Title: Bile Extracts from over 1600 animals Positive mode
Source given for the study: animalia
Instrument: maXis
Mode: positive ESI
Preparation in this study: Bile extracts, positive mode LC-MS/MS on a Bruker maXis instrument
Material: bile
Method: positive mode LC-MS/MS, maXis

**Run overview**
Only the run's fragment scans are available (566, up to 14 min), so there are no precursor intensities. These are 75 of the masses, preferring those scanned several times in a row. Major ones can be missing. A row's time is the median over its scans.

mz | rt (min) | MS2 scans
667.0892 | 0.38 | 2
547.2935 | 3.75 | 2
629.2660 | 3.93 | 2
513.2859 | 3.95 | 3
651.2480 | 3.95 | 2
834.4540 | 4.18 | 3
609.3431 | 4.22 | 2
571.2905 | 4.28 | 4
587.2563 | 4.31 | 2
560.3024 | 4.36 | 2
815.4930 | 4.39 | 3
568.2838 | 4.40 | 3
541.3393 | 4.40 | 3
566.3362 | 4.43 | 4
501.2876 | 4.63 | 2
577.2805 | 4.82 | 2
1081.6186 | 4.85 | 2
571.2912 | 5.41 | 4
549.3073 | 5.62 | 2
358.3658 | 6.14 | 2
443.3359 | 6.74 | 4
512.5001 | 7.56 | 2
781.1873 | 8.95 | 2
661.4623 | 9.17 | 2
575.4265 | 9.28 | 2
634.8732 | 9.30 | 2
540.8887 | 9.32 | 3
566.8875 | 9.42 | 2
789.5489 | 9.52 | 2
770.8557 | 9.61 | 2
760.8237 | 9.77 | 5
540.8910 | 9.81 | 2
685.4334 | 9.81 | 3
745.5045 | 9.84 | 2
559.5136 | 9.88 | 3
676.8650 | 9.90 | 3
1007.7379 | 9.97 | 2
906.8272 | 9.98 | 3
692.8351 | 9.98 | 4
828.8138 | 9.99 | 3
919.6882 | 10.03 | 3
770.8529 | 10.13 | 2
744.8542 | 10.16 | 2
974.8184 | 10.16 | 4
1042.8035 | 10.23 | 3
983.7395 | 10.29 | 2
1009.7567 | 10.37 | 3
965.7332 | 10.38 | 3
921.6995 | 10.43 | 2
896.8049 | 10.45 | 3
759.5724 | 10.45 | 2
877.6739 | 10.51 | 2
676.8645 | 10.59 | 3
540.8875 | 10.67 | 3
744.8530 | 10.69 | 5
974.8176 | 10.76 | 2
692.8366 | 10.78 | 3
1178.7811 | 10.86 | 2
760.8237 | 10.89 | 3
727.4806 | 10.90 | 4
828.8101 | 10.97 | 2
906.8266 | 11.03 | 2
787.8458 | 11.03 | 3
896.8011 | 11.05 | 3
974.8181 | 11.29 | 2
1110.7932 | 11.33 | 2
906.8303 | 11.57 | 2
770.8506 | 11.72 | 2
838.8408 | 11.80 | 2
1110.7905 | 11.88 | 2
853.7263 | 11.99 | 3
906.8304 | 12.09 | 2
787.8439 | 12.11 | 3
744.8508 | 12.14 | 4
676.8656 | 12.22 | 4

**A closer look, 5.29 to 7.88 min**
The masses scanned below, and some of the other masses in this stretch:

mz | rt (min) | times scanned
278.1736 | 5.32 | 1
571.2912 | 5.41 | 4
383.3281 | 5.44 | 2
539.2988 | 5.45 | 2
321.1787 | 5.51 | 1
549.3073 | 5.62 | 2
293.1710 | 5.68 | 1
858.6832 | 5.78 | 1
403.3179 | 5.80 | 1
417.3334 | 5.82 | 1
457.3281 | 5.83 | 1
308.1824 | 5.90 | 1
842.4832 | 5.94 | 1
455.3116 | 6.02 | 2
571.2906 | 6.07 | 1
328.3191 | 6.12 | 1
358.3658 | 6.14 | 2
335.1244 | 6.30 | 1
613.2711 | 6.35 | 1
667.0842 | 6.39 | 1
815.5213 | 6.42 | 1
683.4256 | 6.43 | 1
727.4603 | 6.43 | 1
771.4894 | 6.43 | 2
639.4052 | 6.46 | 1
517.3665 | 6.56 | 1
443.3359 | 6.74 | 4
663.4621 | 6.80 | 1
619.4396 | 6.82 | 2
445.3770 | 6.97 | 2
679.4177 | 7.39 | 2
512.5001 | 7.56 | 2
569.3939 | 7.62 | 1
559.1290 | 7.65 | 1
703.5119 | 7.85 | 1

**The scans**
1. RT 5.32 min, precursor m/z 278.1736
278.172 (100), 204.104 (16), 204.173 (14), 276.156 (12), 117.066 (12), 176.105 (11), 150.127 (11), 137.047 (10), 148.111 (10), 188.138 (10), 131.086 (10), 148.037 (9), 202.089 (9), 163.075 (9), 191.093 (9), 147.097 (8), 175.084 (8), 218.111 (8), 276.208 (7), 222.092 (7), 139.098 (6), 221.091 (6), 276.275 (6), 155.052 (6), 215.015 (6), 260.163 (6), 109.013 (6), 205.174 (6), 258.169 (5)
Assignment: C16H24NO3+; most likely C16H23NO3 as [M+H]+. No structure assigned.

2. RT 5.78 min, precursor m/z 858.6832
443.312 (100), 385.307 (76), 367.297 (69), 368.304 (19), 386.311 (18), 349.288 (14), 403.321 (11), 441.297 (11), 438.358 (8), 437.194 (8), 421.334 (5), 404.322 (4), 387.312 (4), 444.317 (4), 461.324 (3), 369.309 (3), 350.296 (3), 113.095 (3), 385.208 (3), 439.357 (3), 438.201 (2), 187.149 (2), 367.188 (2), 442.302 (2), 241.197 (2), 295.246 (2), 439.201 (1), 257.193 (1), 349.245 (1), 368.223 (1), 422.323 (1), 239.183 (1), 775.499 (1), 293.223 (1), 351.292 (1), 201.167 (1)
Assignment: Composition C52H92NO8+; not identified further. Another ion of the same compound would help confirm this.
Annotated peaks: 349.288 C26H37+; 367.297 C26H39O+; 385.307 C26H41O2+; 403.321 C26H43O3+; 438.358 C26H48NO4+; 441.297 C28H41O4+; 443.312 C28H43O4+

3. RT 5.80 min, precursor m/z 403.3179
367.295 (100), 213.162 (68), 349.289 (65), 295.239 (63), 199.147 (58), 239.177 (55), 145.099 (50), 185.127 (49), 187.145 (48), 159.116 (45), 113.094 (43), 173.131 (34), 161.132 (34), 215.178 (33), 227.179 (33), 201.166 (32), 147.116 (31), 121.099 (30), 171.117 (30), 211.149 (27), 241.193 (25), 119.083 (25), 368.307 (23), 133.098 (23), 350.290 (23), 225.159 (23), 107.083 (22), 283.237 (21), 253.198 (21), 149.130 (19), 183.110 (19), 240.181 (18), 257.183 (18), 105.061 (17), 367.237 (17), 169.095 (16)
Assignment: Composition C26H43O3+; not identified further. Much of the strong signal is not assigned to this ion.

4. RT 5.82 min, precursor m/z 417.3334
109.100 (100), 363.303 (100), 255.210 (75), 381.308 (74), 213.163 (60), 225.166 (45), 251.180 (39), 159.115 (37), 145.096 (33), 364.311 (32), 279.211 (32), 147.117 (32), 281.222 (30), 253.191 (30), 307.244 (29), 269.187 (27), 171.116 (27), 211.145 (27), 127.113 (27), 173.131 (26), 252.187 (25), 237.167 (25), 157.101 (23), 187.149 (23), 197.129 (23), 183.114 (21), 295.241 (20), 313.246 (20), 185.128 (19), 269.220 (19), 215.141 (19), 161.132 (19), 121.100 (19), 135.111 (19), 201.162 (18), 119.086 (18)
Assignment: Composition C27H45O3+; not identified further. A better scan would help confirm this.

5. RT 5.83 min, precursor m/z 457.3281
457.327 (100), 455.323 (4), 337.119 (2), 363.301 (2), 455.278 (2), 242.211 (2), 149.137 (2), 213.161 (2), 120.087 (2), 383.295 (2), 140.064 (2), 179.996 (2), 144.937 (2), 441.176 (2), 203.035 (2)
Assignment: Best ion formula, uncertain: C27H46NaO4+. A better scan would help confirm this.

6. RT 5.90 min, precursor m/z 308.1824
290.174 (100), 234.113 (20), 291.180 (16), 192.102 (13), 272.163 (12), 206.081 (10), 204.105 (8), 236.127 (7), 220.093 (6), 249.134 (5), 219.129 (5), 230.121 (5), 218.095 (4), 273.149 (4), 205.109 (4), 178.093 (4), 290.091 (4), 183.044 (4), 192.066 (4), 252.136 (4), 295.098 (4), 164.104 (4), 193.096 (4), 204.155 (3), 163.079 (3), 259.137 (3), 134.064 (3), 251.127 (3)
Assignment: Precursor loses H2O to 290.174, 2 H2O to 272.163. Ranked ion formulas (unconfirmed): C17H26NO4+ 0.85. Top candidate: [M+H]+ of C17H25NO4. If C17H26NO4+: assigned product ions: 290.174 C17H24NO3+, 273.149 C17H21O3+, 272.163 C17H22NO2+, 236.127 C13H18NO3+, 234.113 C13H16NO3+, 206.081 C11H12NO3+, 192.102 C11H14NO2+. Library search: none.

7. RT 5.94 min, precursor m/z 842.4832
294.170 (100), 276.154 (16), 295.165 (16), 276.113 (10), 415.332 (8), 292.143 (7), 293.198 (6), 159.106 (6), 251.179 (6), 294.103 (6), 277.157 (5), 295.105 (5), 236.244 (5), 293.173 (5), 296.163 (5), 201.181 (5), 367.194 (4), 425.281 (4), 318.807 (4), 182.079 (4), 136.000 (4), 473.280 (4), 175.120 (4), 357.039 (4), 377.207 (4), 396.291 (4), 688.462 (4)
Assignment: [2M+NH4]+ of C18H37O8P; best candidate, uncertain: bis(2-butoxyethyl) 2-(4-oxobutoxy)ethyl phosphate, CCCCOCCOP(=O)(OCCOCCCC)OCCOCCCC=O. Another ion of the same compound would help confirm this.
Annotated peaks: 182.079 C9H12NO3+; 293.173 C17H25O4+; 294.170 C16H24NO4+; 295.105 C8H25O7P2+; 295.165 C13H28O5P+; 473.280 C21H47O7P2+

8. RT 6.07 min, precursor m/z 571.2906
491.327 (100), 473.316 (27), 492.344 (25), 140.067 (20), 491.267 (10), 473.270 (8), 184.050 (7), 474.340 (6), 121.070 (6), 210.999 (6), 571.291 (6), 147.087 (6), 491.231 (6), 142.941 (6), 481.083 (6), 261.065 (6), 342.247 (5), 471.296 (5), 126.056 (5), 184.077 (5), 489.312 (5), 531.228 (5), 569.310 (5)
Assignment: Best ion formula, uncertain: C27H48NaO9S+. Much of the strong signal is not assigned to this ion.

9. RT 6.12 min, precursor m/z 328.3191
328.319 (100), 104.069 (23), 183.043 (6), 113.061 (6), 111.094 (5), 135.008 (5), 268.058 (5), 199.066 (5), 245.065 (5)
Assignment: Composition C20H42NO2+; not identified further. A better scan would help confirm this.

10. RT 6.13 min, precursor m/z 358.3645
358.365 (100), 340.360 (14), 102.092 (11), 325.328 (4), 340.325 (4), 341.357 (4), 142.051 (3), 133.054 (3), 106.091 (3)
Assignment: Composition C22H48NO2+; not identified further. A better scan would help confirm this.
Annotated peaks: 102.092 C5H12NO+; 340.360 C22H46NO+ (loss of H2O); 358.365 C22H48NO2+ (precursor)
Possible structures for C22H44O2 [M+NH4]+ (probability): behenic-acid, CCCCCCCCCCCCCCCCCCCCCC(=O)O, p=12%; none of these, p=88%

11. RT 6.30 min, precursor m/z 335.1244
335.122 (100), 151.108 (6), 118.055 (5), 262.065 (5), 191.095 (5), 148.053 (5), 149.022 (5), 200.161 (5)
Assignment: Composition C19H20NaO4+; not identified further. Another ion of the same compound would help confirm this.

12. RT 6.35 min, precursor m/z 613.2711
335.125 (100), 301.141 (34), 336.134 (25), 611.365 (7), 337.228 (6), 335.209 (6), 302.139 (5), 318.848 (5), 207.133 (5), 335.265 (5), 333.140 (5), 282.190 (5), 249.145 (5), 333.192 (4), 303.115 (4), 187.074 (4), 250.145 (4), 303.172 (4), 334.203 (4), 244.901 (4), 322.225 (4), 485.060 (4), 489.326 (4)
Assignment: Best ion formula, uncertain: C30H47KNaO9+. Another ion of the same compound would help confirm this.
Annotated peaks: 249.145 C13H22NaO3+; 333.192 C16H29O7+; 337.228 C22H34K+

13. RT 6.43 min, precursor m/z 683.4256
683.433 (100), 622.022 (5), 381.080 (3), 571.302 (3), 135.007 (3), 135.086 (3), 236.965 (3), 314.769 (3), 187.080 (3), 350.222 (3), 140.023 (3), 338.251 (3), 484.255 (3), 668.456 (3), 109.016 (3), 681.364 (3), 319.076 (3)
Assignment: Best ion formula, uncertain: C35H64NaO11+. Another ion of the same compound would help confirm this.

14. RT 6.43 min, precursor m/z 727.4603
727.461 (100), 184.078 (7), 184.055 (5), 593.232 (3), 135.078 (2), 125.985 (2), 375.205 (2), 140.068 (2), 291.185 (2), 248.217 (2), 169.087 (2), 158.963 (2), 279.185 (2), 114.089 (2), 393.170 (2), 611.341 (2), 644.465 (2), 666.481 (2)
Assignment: Best ion formula, uncertain: C37H68NaO12+. Another ion of the same compound would help confirm this.

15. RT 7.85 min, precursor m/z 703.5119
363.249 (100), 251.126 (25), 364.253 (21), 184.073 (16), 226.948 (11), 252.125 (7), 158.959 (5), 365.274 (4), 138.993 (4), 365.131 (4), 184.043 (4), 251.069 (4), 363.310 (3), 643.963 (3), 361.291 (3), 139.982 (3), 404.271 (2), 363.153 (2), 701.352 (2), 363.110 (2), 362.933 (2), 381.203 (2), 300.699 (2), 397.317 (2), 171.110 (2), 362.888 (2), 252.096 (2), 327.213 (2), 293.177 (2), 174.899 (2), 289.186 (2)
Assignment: Composition C40H72NaO8+; not identified further. Likely class: Fatty Acyls.
Annotated peaks: 363.249 C20H36NaO4+

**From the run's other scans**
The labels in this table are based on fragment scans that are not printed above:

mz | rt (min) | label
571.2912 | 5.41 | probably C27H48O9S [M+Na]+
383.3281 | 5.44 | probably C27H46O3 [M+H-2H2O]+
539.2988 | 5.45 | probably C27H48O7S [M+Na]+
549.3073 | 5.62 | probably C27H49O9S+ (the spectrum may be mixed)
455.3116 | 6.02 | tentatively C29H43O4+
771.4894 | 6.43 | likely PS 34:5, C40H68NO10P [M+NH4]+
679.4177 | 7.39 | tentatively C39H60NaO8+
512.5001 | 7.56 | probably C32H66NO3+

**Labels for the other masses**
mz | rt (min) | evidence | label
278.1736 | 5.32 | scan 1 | probably C16H23NO3 [M+H]+
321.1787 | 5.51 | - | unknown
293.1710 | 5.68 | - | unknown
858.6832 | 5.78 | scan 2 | probably C52H92NO8+
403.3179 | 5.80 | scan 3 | probably C26H43O3+ (the spectrum may be mixed)
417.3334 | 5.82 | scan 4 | probably C27H45O3+
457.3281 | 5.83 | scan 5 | tentatively C27H46NaO4+
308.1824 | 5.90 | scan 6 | unknown
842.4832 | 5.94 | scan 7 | tentatively bis(2-butoxyethyl) 2-(4-oxobutoxy)ethyl phosphate, C18H37O8P [2M+NH4]+, usually a lab contaminant
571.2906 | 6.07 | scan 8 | tentatively C27H48NaO9S+ (the spectrum may be mixed)
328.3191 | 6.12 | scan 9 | probably C20H42NO2+
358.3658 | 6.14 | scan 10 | probably C22H48NO2+
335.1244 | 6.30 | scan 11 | probably C19H20NaO4+
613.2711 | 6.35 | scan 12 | tentatively C30H47KNaO9+
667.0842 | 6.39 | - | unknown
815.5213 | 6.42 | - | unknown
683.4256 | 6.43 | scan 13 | tentatively C35H64NaO11+
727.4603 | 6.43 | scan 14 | tentatively C37H68NaO12+
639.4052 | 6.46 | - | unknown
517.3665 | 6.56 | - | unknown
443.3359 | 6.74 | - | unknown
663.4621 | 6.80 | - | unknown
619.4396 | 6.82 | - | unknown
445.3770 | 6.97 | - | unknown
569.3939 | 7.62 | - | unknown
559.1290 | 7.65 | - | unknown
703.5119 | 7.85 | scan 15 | C40H72NaO8+